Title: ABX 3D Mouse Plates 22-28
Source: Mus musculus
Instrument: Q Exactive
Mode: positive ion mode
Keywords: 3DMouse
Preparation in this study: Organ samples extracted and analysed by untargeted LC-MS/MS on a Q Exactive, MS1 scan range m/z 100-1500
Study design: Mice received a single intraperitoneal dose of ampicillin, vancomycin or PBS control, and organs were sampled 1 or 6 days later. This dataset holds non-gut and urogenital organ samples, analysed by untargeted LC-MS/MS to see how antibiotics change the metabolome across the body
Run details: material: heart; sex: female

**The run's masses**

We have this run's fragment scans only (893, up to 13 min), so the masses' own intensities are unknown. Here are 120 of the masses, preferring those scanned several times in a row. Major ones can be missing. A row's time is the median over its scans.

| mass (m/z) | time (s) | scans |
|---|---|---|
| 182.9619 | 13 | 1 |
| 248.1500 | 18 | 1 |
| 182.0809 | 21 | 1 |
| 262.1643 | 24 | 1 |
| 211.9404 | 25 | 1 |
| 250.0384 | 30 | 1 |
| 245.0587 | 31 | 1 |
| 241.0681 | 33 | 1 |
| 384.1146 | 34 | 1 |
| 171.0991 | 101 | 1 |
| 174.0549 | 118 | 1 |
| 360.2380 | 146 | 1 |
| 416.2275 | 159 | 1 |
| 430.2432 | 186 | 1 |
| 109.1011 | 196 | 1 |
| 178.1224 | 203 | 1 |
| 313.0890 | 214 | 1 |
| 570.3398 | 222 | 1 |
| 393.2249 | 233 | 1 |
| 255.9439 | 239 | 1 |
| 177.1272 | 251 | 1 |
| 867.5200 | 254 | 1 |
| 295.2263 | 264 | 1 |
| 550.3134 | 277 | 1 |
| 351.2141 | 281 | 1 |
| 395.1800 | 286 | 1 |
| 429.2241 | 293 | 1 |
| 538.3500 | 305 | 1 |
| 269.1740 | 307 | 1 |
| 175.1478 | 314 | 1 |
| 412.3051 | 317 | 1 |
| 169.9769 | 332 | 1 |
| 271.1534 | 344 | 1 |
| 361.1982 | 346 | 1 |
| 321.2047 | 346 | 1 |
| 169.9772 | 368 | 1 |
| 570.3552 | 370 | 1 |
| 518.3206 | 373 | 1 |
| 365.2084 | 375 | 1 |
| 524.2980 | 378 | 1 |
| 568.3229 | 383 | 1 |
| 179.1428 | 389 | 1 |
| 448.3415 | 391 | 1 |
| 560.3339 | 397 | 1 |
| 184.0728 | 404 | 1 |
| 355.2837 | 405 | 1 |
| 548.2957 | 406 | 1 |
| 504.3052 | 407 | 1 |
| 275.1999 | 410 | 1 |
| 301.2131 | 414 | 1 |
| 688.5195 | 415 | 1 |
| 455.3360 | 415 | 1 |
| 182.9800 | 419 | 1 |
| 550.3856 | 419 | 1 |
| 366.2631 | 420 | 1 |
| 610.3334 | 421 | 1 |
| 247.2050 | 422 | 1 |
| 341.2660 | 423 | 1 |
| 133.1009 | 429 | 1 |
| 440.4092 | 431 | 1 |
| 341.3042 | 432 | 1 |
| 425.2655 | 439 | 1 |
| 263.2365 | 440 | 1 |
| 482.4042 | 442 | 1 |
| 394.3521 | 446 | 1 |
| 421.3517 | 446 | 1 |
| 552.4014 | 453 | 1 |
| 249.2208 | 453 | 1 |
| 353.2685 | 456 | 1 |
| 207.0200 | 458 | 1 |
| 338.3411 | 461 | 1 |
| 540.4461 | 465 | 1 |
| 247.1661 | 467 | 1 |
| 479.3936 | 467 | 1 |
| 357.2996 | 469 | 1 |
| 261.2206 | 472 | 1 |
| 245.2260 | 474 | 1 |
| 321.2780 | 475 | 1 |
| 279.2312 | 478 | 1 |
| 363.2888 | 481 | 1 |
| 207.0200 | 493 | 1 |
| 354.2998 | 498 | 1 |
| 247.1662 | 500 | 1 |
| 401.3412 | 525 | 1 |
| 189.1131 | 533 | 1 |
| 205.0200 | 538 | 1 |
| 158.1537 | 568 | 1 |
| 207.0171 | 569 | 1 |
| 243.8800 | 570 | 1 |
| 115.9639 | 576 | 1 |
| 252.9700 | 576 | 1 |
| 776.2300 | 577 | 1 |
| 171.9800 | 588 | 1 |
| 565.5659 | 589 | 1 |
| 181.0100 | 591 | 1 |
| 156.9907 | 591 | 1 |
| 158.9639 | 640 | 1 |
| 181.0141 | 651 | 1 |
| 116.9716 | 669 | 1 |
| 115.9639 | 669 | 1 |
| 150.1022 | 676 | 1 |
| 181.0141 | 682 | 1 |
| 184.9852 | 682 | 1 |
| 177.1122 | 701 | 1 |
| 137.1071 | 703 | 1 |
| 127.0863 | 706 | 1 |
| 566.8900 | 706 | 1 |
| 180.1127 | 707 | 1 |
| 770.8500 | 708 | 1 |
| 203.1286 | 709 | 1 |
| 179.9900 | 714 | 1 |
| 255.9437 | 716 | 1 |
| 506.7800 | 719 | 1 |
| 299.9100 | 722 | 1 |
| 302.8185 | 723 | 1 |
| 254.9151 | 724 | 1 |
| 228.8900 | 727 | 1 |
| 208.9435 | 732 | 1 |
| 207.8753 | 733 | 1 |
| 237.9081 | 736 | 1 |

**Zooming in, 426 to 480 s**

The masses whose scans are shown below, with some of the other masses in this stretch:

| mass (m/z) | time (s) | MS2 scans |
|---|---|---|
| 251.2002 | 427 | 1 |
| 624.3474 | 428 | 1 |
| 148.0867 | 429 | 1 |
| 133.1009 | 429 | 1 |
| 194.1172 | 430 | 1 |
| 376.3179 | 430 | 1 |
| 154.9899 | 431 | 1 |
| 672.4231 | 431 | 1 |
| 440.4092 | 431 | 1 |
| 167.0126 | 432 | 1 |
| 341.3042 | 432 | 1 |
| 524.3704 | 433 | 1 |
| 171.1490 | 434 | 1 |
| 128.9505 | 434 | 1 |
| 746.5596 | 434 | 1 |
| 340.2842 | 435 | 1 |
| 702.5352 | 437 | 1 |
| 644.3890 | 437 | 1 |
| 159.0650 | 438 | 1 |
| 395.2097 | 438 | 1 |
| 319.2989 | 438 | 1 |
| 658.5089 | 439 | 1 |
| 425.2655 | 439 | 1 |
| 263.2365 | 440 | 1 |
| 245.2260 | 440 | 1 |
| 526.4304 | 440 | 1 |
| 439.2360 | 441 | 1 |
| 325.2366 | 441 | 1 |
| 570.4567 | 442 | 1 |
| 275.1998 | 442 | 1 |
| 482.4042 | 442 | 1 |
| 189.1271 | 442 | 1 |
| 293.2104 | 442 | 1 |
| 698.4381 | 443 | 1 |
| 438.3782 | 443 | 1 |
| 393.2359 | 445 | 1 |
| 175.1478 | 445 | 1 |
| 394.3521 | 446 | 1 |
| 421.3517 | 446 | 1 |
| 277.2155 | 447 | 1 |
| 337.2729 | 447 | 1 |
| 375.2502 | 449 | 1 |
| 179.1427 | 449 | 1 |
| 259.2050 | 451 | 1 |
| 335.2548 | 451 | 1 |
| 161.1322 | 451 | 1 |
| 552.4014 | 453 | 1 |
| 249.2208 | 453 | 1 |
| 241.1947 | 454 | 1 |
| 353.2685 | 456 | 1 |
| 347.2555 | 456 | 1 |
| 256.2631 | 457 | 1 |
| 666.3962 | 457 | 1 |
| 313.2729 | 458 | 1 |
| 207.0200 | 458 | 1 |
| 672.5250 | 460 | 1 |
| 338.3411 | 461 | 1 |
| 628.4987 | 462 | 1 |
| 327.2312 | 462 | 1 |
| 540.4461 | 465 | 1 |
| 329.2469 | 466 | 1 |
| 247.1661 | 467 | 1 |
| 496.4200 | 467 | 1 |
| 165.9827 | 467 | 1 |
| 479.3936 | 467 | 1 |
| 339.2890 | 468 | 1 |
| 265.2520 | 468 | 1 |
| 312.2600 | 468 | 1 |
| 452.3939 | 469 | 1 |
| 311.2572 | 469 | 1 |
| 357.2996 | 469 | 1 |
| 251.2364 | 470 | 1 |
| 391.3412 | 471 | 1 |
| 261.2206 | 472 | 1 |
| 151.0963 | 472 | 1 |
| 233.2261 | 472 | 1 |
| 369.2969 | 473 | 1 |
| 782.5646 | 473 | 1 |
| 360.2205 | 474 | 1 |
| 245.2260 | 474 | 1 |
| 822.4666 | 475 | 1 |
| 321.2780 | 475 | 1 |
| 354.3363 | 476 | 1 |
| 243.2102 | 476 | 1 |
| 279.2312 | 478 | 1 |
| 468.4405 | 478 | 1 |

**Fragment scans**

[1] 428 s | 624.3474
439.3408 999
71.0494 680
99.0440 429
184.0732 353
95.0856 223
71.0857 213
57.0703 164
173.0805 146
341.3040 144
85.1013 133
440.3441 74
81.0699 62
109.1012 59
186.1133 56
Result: Tentatively the lipid PS 23:1;O (C29H54NO11P, [M+H]+).
Assigned peaks: 439.3408: C26H47O5+ (loss of C3H8NO6P); 341.3040: C21H41O3+; 186.1133: C9H16NO3+; 184.0732: C5H15NO4P+; 173.0805: C8H13O4+; 109.1012: C8H13+; 99.0440: C5H7O2+; 95.0856: C7H11+; 85.1013: C6H13+; 81.0699: C6H9+; 71.0857: C5H11+; 71.0494: C4H7O+; 57.0703: C4H9+

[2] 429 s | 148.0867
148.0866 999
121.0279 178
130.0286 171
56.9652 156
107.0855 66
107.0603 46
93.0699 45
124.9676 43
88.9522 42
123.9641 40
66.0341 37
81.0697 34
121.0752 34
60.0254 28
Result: Ion formula probably C8H10N3+.

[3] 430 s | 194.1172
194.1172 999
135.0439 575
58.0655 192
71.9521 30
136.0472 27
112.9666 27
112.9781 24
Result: [M]+ of C11H16NO2; best candidate, uncertain: (4-carboxyphenyl)methyl-trimethylazanium, C[N+](C)(C)Cc1ccc(C(=O)O)cc1.
Assigned peaks: 194.1172: precursor; 135.0439: C8H7O2+ (loss of C3H9N); 58.0655: C3H8N+ (loss of C8H8O2)
Candidates for C11H16NO2 [M]+, with the chance of each: (4-carboxyphenyl)methyl-trimethylazanium, C[N+](C)(C)Cc1ccc(C(=O)O)cc1: 0.57; (3-carboxyphenyl)methyl-trimethylazanium, C[N+](C)(C)Cc1cccc(C(=O)O)c1: 0.06; not listed: 0.37

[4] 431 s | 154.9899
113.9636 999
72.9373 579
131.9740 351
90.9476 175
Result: Likely inorganic or metal-containing ion.

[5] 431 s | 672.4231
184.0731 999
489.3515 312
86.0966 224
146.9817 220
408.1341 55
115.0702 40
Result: Ion formula probably C33H64NNaO9P+.
Assigned peaks: 146.9817: C2H5NaO4P+; 86.0966: C5H12N+

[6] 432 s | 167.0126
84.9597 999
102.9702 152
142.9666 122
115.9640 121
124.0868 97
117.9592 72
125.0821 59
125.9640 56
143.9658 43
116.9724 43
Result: Likely inorganic or metal-containing ion.

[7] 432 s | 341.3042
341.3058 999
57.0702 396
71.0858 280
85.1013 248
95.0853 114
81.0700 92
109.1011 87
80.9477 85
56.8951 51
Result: The ion is C21H41O3+. A better scan would help confirm this.
Assigned peaks: 341.3058: precursor; 109.1011: C8H13+; 95.0853: C7H11+; 85.1013: C6H13+; 81.0700: C6H9+; 71.0858: C5H11+; 57.0702: C4H9+

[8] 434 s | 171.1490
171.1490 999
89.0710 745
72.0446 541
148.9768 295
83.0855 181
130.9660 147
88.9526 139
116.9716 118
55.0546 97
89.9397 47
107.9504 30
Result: [M+H]+ of C9H18N2O; best candidate, uncertain: 3-Cyclohexyl-1,1-dimethylurea, CN(C)C(=O)NC1CCCCC1.
Assigned peaks: 171.1490: precursor; 89.0710: C3H9N2O+ (loss of C6H10); 83.0855: C6H11+ (loss of C3H8N2O); 72.0446: C3H6NO+ (loss of C6H13N); 55.0546: C4H7+ (loss of C5H12N2O)
Candidates for C9H18N2O [M+H]+, with the chance of each: 3-Cyclohexyl-1,1-dimethylurea, CN(C)C(=O)NC1CCCCC1: 0.57; not listed: 0.43

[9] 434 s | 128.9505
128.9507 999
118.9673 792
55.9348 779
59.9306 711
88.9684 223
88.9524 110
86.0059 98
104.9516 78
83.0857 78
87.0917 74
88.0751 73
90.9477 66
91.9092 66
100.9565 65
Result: Likely inorganic or metal-containing ion.

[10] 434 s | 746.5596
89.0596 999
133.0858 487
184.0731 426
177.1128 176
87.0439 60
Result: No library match. No formula scored well. Small ions: 133.0858 C6H13O3+, 89.0596 C4H9O2+, 87.0439 C4H7O2+. Commonly read as 133.0858 (polyethylene glycol unit), 89.0596 (polyethylene glycol unit), though other structures fit.

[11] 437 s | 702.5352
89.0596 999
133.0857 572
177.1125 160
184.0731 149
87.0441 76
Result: Ion C35H76NO12+, likely [M+NH4]+ of C35H72O12; structure open. Likely class: Organooxygen compounds.
Assigned peaks: 177.1125: C8H17O4+; 133.0857: C6H13O3+; 89.0596: C4H9O2+; 87.0441: C4H7O2+
Candidates for C35H72O12 [M+NH4]+, with the chance of each: CCCCCCCCCCCCCOCCOCCOCCOCCOCCOCCOCCOCCOCCOCCOCCO: 0.46; CC(C)CCCCCCCCCCOCCOCCOCCOCCOCCOCCOCCOCCOCCOCCOCCO: 0.04; not listed: 0.50

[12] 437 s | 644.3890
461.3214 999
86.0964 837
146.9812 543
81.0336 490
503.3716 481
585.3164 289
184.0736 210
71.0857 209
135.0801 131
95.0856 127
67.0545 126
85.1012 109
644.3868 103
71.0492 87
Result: The ion is C31H60NNaO9P+. A better scan would help confirm this.
Assigned peaks: 644.3868: precursor; 585.3164: C28H51NaO9P+ (loss of C3H9N); 503.3716: C29H52NaO5+ (loss of C2H8NO4P); 146.9812: C2H5NaO4P+; 135.0801: C9H11O+; 95.0856: C7H11+; 86.0964: C5H12N+; 85.1012: C6H13+; 81.0336: C5H5O+; 71.0857: C5H11+; 71.0492: C4H7O+; 67.0545: C5H7+

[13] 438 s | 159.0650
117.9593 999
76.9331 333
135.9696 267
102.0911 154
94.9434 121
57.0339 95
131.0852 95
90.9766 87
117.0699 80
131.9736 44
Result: Likely inorganic or metal-containing ion. A better scan would help confirm this.

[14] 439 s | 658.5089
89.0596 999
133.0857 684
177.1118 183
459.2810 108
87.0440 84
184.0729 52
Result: Ion C33H72NO11+, likely [M+NH4]+ of C33H68O11; structure open. Likely class: Organooxygen compounds.
Assigned peaks: 459.2810: C20H43O11+ (loss of C13H29N); 177.1118: C8H17O4+; 133.0857: C6H13O3+; 89.0596: C4H9O2+; 87.0440: C4H7O2+
Candidates for C33H68O11 [M+NH4]+, with the chance of each: C13-Alcohol-10-ethoxylate, CCCCCCCCCCCCCOCCOCCOCCOCCOCCOCCOCCOCCOCCOCCO: 0.23; CCCCCCCCCCCC(C)OCCOCCOCCOCCOCCOCCOCCOCCOCCOCCO: 0.20; CC(C)CCCCCCCCCCOCCOCCOCCOCCOCCOCCOCCOCCOCCOCCO: 0.05; not listed: 0.52

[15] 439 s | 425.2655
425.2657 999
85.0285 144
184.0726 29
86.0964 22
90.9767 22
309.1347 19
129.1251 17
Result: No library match. No formula scored well. Small ions: 86.0964 C5H12N+, 85.0285 C4H5O2+.

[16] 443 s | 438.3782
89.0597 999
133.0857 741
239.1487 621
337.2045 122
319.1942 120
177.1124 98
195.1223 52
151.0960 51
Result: Ion C23H52NO6+, likely [M+NH4]+ of C23H48O6; structure open. Likely class: Organooxygen compounds.
Assigned peaks: 239.1487: C10H23O6+ (loss of C13H29N); 195.1223: C8H19O5+; 151.0960: C6H15O4+
Candidates for C23H48O6 [M+NH4]+, with the chance of each: 2-[2-[2-[2-(2-tridecoxyethoxy)ethoxy]ethoxy]ethoxy]ethanol, CCCCCCCCCCCCCOCCOCCOCCOCCOCCO: 0.14; CCCCCCCCCCCC(C)OCCOCCOCCOCCOCCO (in silico): 0.09; CCCCCCCC(CCCCC)OCCOCCOCCOCCOCCO: 0.03; not listed: 0.74

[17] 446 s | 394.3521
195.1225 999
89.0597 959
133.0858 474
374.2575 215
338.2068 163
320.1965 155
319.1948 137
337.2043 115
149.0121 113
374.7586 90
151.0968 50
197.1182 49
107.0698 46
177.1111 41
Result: The ion is C21H48NO5+. This ion alone may not settle the call.
Assigned peaks: 195.1225: C8H19O5+ (loss of C13H29N); 151.0968: C6H15O4+; 107.0698: C4H11O3+

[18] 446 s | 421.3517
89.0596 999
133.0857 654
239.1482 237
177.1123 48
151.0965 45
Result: Elutes with scan 16, and the two masses fit one molecule, C23H48O6, as [M+NH4]+ there and [M+H]+ here. So this ion is probably C23H49O6+.
Assigned peaks: 239.1482: C10H23O6+ (loss of C13H26); 151.0965: C6H15O4+
Candidates for C23H48O6 [M+H]+, with the chance of each: 2-[2-[2-[2-(2-tridecoxyethoxy)ethoxy]ethoxy]ethoxy]ethanol, CCCCCCCCCCCCCOCCOCCOCCOCCOCCO: 0.16; CCCCCCCCCCCC(C)OCCOCCOCCOCCOCCO (in silico): 0.08; not listed: 0.76

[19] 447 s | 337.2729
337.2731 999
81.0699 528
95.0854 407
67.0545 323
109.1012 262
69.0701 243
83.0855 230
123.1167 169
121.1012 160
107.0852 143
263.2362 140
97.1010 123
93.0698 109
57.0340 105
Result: The ion is C21H37O3+.
Assigned peaks: 337.2731: precursor; 263.2362: C18H31O+ (loss of C3H6O2); 123.1167: C9H15+; 121.1012: C9H13+; 109.1012: C8H13+; 107.0852: C8H11+; 97.1010: C7H13+; 95.0854: C7H11+; 93.0698: C7H9+; 83.0855: C6H11+; 81.0699: C6H9+; 69.0701: C5H9+; 67.0545: C5H7+; 57.0340: C3H5O+

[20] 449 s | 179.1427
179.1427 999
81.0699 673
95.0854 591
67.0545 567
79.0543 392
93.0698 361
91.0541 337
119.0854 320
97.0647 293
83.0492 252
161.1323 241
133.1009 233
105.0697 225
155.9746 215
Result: The ion is C12H19O+.
Assigned peaks: 179.1427: precursor; 161.1323: C12H17+ (loss of H2O); 133.1009: C10H13+ (loss of C2H6O); 119.0854: C9H11+ (loss of C3H8O); 105.0697: C8H9+ (loss of C4H10O); 97.0647: C6H9O+ (loss of C6H10); 95.0854: C7H11+ (loss of C5H8O); 93.0698: C7H9+ (loss of C5H10O); 91.0541: C7H7+ (loss of C5H12O); 83.0492: C5H7O+ (loss of C7H12); 81.0699: C6H9+ (loss of C6H10O); 79.0543: C6H7+ (loss of C6H12O); 67.0545: C5H7+ (loss of C7H12O)

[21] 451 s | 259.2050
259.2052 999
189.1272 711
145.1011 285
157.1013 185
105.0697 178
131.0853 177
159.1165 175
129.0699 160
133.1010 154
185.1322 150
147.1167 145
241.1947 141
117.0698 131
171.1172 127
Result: The ion is C18H27O+.
Assigned peaks: 259.2052: precursor; 241.1947: C18H25+ (loss of H2O); 189.1272: C13H17O+ (loss of C5H10); 185.1322: C14H17+ (loss of C4H10O); 171.1172: C13H15+ (loss of C5H12O); 159.1165: C12H15+ (loss of C6H12O); 157.1013: C12H13+ (loss of C6H14O); 147.1167: C11H15+ (loss of C7H12O); 145.1011: C11H13+ (loss of C7H14O); 133.1010: C10H13+ (loss of C8H14O); 131.0853: C10H11+ (loss of C8H16O); 129.0699: C10H9+ (loss of C8H18O); 117.0698: C9H9+ (loss of C9H18O); 105.0697: C8H9+ (loss of C10H18O)

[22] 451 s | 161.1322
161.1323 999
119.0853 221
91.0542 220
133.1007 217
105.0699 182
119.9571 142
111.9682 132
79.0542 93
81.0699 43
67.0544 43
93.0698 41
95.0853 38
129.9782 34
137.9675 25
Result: The ion is C12H17+.
Assigned peaks: 161.1323: precursor; 133.1007: C10H13+ (loss of C2H4); 119.0853: C9H11+ (loss of C3H6); 105.0699: C8H9+ (loss of C4H8); 95.0853: C7H11+ (loss of C5H6); 93.0698: C7H9+ (loss of C5H8); 91.0542: C7H7+ (loss of C5H10); 81.0699: C6H9+ (loss of C6H8); 79.0542: C6H7+ (loss of C6H10); 67.0544: C5H7+ (loss of C7H10)

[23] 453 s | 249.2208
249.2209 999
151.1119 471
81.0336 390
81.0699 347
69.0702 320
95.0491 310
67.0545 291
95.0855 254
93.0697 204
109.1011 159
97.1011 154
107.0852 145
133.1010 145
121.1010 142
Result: The ion is C17H29O+.
Assigned peaks: 249.2209: precursor; 151.1119: C10H15O+ (loss of C7H14); 133.1010: C10H13+ (loss of C7H16O); 121.1010: C9H13+ (loss of C8H16O); 109.1011: C8H13+ (loss of C9H16O); 107.0852: C8H11+ (loss of C9H18O); 97.1011: C7H13+ (loss of C10H16O); 95.0855: C7H11+ (loss of C10H18O); 95.0491: C6H7O+ (loss of C11H22); 93.0697: C7H9+ (loss of C10H20O); 81.0699: C6H9+ (loss of C11H20O); 81.0336: C5H5O+ (loss of C12H24); 69.0702: C5H9+ (loss of C12H20O); 67.0545: C5H7+ (loss of C12H22O)

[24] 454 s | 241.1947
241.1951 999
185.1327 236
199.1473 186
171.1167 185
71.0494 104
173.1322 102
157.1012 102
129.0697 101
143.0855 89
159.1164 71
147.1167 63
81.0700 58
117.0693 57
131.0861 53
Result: Ion formula probably C18H25+.
Assigned peaks: 241.1951: precursor; 199.1473: C15H19+ (loss of C3H6); 185.1327: C14H17+ (loss of C4H8); 173.1322: C13H17+ (loss of C5H8); 171.1167: C13H15+ (loss of C5H10); 159.1164: C12H15+ (loss of C6H10); 157.1012: C12H13+ (loss of C6H12); 147.1167: C11H15+ (loss of C7H10); 143.0855: C11H11+ (loss of C7H14); 131.0861: C10H11+ (loss of C8H14); 129.0697: C10H9+ (loss of C8H16); 117.0693: C9H9+ (loss of C9H16); 81.0700: C6H9+ (loss of C12H16)

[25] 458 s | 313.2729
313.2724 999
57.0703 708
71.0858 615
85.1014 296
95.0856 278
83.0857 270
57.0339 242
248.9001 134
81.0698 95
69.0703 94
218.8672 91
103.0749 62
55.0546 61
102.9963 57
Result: The ion is C19H37O3+. Likely class: Glycerolipids.
Assigned peaks: 313.2724: precursor; 103.0749: C5H11O2+; 95.0856: C7H11+; 85.1014: C6H13+; 83.0857: C6H11+; 81.0698: C6H9+; 71.0858: C5H11+; 69.0703: C5H9+; 57.0703: C4H9+; 57.0339: C3H5O+; 55.0546: C4H7+

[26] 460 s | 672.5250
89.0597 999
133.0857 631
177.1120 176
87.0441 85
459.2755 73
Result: Ion C34H74NO11+, likely [M+NH4]+ of C34H70O11; structure open. Likely class: Organooxygen compounds.
Assigned peaks: 177.1120: C8H17O4+; 133.0857: C6H13O3+; 89.0597: C4H9O2+; 87.0441: C4H7O2+
Candidates for C34H70O11 [M+NH4]+, with the chance of each: CCCCCCCCCCCCCCOCCOCCOCCOCCOCCOCCOCCOCCOCCOCCO: 0.28; CCCCCCCCCCCCC(C)OCCOCCOCCOCCOCCOCCOCCOCCOCCOCCO (in silico): 0.05; not listed: 0.67

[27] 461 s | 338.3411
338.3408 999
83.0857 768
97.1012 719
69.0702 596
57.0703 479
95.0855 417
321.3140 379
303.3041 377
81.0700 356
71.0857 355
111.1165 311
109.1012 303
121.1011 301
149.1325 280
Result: Lipid FA 22:1 amide (C22H43NO, [M+H]+), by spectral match.
Assigned peaks: 338.3408: precursor; 321.3140: C22H41O+ (loss of NH3); 303.3041: C22H39+ (loss of H2O + NH3); 149.1325: C11H17+; 121.1011: C9H13+; 111.1165: C8H15+; 109.1012: C8H13+; 97.1012: C7H13+; 95.0855: C7H11+; 83.0857: C6H11+; 81.0700: C6H9+; 71.0857: C5H11+; 69.0702: C5H9+; 57.0703: C4H9+

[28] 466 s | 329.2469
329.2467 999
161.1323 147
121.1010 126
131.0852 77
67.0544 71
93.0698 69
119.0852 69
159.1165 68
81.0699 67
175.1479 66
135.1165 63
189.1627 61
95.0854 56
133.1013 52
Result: The ion is C22H33O2+.
Assigned peaks: 329.2467: precursor; 189.1627: C14H21+ (loss of C8H12O2); 175.1479: C13H19+ (loss of C9H14O2); 161.1323: C12H17+ (loss of C10H16O2); 159.1165: C12H15+ (loss of C10H18O2); 135.1165: C10H15+ (loss of C12H18O2); 133.1013: C10H13+ (loss of C12H20O2); 131.0852: C10H11+ (loss of C12H22O2); 121.1010: C9H13+; 119.0852: C9H11+; 95.0854: C7H11+; 93.0698: C7H9+; 81.0699: C6H9+; 67.0544: C5H7+

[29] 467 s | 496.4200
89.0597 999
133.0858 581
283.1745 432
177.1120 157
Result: Ion C26H58NO7+, likely [M+NH4]+ of C26H54O7; structure open. Likely class: Organooxygen compounds.
Assigned peaks: 283.1745: C12H27O7+

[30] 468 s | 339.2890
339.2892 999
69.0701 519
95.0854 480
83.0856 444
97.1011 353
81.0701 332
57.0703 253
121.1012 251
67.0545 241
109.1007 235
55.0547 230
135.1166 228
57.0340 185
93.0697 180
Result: The ion is C21H39O3+. Likely class: Glycerolipids.
Assigned peaks: 339.2892: precursor; 135.1166: C10H15+; 121.1012: C9H13+; 109.1007: C8H13+; 97.1011: C7H13+; 95.0854: C7H11+; 93.0697: C7H9+; 83.0856: C6H11+; 81.0701: C6H9+; 69.0701: C5H9+; 67.0545: C5H7+; 57.0703: C4H9+; 57.0340: C3H5O+; 55.0547: C4H7+

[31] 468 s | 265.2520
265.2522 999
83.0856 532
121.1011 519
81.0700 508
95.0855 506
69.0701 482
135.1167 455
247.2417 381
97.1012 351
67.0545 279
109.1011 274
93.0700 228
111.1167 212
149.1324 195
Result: The ion is C18H33O+.
Assigned peaks: 265.2522: precursor; 247.2417: C18H31+ (loss of H2O); 149.1324: C11H17+ (loss of C7H16O); 135.1167: C10H15+ (loss of C8H18O); 121.1011: C9H13+ (loss of C9H20O); 111.1167: C8H15+ (loss of C10H18O); 109.1011: C8H13+ (loss of C10H20O); 97.1012: C7H13+ (loss of C11H20O); 95.0855: C7H11+ (loss of C11H22O); 93.0700: C7H9+ (loss of C11H24O); 83.0856: C6H11+ (loss of C12H22O); 81.0700: C6H9+ (loss of C12H24O); 69.0701: C5H9+ (loss of C13H24O); 67.0545: C5H7+ (loss of C13H26O)

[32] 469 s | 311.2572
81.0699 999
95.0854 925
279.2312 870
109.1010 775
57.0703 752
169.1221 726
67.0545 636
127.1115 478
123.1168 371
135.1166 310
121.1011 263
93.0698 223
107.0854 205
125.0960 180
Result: The ion is C19H35O3+.
Assigned peaks: 279.2312: C18H31O2+ (loss of CH4O); 169.1221: C10H17O2+ (loss of C9H18O); 135.1166: C10H15+ (loss of C9H20O3); 127.1115: C8H15O+ (loss of C11H20O2); 125.0960: C8H13O+ (loss of C11H22O2); 123.1168: C9H15+ (loss of C10H20O3); 121.1011: C9H13+ (loss of C10H22O3); 109.1010: C8H13+; 107.0854: C8H11+; 95.0854: C7H11+; 93.0698: C7H9+; 81.0699: C6H9+; 67.0545: C5H7+; 57.0703: C4H9+

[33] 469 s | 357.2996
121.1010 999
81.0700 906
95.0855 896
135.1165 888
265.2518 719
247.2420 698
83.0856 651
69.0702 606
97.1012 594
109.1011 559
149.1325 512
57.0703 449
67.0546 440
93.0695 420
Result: Tentatively the lipid MG 18:1 (C21H40O4, [M+H]+).
Assigned peaks: 265.2518: C18H33O+ (loss of C3H8O3); 247.2420: C18H31+; 149.1325: C11H17+; 135.1165: C10H15+; 121.1010: C9H13+; 109.1011: C8H13+; 97.1012: C7H13+; 95.0855: C7H11+; 93.0695: C7H9+; 83.0856: C6H11+; 81.0700: C6H9+; 69.0702: C5H9+; 67.0546: C5H7+; 57.0703: C4H9+

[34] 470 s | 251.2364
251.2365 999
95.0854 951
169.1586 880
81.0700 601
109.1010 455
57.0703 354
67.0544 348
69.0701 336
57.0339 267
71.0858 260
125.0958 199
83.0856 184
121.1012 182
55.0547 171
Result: The ion is C17H31O+. Likely class: Organooxygen compounds.
Assigned peaks: 251.2365: precursor; 169.1586: C11H21O+ (loss of C6H10); 125.0958: C8H13O+ (loss of C9H18); 121.1012: C9H13+ (loss of C8H18O); 109.1010: C8H13+ (loss of C9H18O); 95.0854: C7H11+ (loss of C10H20O); 83.0856: C6H11+ (loss of C11H20O); 81.0700: C6H9+ (loss of C11H22O); 71.0858: C5H11+ (loss of C12H20O); 69.0701: C5H9+ (loss of C12H22O); 67.0544: C5H7+ (loss of C12H24O); 57.0703: C4H9+ (loss of C13H22O); 57.0339: C3H5O+ (loss of C14H26); 55.0547: C4H7+ (loss of C13H24O)

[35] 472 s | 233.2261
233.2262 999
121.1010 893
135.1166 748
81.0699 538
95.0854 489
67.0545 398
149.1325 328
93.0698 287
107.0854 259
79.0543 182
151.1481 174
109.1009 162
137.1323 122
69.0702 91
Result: The ion is C17H29+.
Assigned peaks: 233.2262: precursor; 151.1481: C11H19+ (loss of C6H10); 149.1325: C11H17+ (loss of C6H12); 137.1323: C10H17+ (loss of C7H12); 135.1166: C10H15+ (loss of C7H14); 121.1010: C9H13+ (loss of C8H16); 109.1009: C8H13+ (loss of C9H16); 107.0854: C8H11+ (loss of C9H18); 95.0854: C7H11+ (loss of C10H18); 93.0698: C7H9+ (loss of C10H20); 81.0699: C6H9+ (loss of C11H20); 79.0543: C6H7+ (loss of C11H22); 69.0702: C5H9+ (loss of C12H20); 67.0545: C5H7+ (loss of C12H22)

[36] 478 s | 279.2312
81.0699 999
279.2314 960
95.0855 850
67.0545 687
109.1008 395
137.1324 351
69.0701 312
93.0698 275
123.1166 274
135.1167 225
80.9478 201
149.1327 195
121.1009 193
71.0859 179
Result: The ion is C18H31O2+. Likely class: Fatty Acyls.
Assigned peaks: 279.2314: precursor; 149.1327: C11H17+ (loss of C7H14O2); 137.1324: C10H17+ (loss of C8H14O2); 135.1167: C10H15+ (loss of C8H16O2); 123.1166: C9H15+ (loss of C9H16O2); 121.1009: C9H13+ (loss of C9H18O2); 109.1008: C8H13+ (loss of C10H18O2); 95.0855: C7H11+ (loss of C11H20O2); 93.0698: C7H9+ (loss of C11H22O2); 81.0699: C6H9+ (loss of C12H22O2); 71.0859: C5H11+; 69.0701: C5H9+; 67.0545: C5H7+

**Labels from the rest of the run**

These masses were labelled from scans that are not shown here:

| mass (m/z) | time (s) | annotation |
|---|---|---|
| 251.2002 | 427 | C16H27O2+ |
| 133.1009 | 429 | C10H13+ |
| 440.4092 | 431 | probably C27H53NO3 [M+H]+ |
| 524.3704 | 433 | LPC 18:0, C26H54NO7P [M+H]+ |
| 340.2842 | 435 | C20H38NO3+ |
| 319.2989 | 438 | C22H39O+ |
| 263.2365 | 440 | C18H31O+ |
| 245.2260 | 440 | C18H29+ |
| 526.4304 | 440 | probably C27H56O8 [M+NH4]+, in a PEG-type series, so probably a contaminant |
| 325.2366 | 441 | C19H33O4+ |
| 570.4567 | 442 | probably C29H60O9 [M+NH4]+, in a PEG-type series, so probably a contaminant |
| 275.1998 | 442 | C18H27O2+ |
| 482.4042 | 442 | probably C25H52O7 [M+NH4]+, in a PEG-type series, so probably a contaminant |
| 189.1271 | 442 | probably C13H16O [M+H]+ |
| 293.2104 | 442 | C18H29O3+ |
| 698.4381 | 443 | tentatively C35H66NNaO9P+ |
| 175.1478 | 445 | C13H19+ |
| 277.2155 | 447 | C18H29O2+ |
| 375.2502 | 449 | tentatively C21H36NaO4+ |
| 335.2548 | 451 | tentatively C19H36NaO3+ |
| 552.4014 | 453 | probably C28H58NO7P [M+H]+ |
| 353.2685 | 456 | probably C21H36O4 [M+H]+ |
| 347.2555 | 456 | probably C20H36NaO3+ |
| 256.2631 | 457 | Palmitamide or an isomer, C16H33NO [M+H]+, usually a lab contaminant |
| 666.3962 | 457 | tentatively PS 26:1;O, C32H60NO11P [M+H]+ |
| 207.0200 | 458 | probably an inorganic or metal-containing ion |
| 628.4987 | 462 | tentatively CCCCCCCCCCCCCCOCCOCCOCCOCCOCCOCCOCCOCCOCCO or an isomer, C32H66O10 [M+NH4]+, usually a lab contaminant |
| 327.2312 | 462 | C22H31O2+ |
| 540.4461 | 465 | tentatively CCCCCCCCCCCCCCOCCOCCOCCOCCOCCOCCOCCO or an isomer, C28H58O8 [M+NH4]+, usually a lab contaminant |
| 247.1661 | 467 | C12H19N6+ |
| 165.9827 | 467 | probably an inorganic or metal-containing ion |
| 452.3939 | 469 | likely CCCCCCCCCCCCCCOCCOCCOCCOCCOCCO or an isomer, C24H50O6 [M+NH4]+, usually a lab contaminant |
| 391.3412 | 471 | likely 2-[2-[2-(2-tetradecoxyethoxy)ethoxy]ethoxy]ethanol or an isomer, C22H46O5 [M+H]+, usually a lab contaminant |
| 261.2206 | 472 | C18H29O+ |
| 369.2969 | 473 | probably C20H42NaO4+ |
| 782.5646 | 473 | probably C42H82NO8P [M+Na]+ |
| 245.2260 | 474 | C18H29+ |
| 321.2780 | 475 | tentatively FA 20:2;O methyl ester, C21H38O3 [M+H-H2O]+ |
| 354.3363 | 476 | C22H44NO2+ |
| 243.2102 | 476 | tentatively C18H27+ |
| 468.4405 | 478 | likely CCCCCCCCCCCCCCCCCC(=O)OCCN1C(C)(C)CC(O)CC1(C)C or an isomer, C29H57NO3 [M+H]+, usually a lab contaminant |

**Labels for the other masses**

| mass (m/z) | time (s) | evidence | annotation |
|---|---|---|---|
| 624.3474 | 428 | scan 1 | tentatively PS 23:1;O, C29H54NO11P [M+H]+ |
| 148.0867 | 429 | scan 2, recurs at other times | tentatively C8H10N3+ (perhaps background, or a peak's tail) |
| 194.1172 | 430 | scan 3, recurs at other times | tentatively (4-carboxyphenyl)methyl-trimethylazanium, C11H16NO2 [M]+, usually a lab contaminant (perhaps background, or a peak's tail) |
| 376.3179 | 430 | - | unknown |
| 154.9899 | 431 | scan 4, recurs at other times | probably an inorganic or metal-containing ion (perhaps background, or a peak's tail) |
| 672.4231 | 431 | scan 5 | tentatively C33H64NNaO9P+ |
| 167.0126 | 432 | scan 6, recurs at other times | probably an inorganic or metal-containing ion (perhaps background, or a peak's tail) |
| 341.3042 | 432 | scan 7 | probably C21H41O3+ |
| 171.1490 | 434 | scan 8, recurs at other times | tentatively 3-Cyclohexyl-1,1-dimethylurea, C9H18N2O [M+H]+ (perhaps background, or a peak's tail) |
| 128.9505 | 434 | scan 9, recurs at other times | probably an inorganic or metal-containing ion (perhaps background, or a peak's tail) |
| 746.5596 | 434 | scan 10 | unknown |
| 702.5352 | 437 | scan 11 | probably C35H72O12 [M+NH4]+ |
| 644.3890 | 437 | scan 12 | probably C31H60NNaO9P+ |
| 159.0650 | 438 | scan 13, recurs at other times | probably an inorganic or metal-containing ion (perhaps background, or a peak's tail) |
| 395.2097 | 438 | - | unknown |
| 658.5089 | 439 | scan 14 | probably C33H68O11 [M+NH4]+ |
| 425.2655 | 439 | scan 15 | unknown |
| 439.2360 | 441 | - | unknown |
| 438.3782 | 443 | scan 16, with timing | probably [M+NH4]+ of the molecule that gives 421.3517 (C23H48O6) |
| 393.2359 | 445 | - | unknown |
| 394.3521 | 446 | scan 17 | probably C21H48NO5+, in a PEG-type series, so probably a contaminant |
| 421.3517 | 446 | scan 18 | probably C23H48O6 [M+H]+ |
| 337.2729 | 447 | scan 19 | C21H37O3+ |
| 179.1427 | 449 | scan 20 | C12H19O+ |
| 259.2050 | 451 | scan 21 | C18H27O+ |
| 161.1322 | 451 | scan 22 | C12H17+ |
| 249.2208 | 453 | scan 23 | C17H29O+ |
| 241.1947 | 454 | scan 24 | tentatively C18H25+ |
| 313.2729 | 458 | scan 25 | C19H37O3+ |
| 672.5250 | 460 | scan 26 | probably C34H70O11 [M+NH4]+, in a PEG-type series, so probably a contaminant |
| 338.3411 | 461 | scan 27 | putatively FA 22:1 amide, C22H43NO [M+H]+, usually a lab contaminant |
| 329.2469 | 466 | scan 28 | C22H33O2+ |
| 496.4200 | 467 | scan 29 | probably C26H54O7 [M+NH4]+, in a PEG-type series, so probably a contaminant |
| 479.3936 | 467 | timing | probably [M+H]+ of the molecule that gives 496.4200 (C26H54O7), in a PEG-type series, so probably a contaminant |
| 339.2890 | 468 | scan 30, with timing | probably [M+H-H2O]+ of the molecule that gives 357.2996 (tentatively MG 18:1) |
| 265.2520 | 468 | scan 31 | C18H33O+ |
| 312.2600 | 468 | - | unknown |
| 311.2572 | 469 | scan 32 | C19H35O3+ |
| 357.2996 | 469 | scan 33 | tentatively MG 18:1, C21H40O4 [M+H]+ |
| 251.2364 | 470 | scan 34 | C17H31O+ |
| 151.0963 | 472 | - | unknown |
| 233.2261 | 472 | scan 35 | C17H29+ |
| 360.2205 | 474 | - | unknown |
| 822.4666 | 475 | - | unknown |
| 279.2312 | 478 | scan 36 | C18H31O2+ |

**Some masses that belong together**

- At 446 s, 2 masses probably come from one molecule, C23H48O6: 421.3517 [M+H]+ and 438.3782 [M+NH4]+.
- At 467 s, 2 masses probably come from one molecule, C26H54O7, in a PEG-type series, so probably a contaminant: 496.4200 [M+NH4]+ and 479.3936 [M+H]+.
- At 469 s, 2 masses probably come from one molecule, tentatively MG 18:1 (C21H40O4): 357.2996 [M+H]+ and 339.2890 [M+H-H2O]+.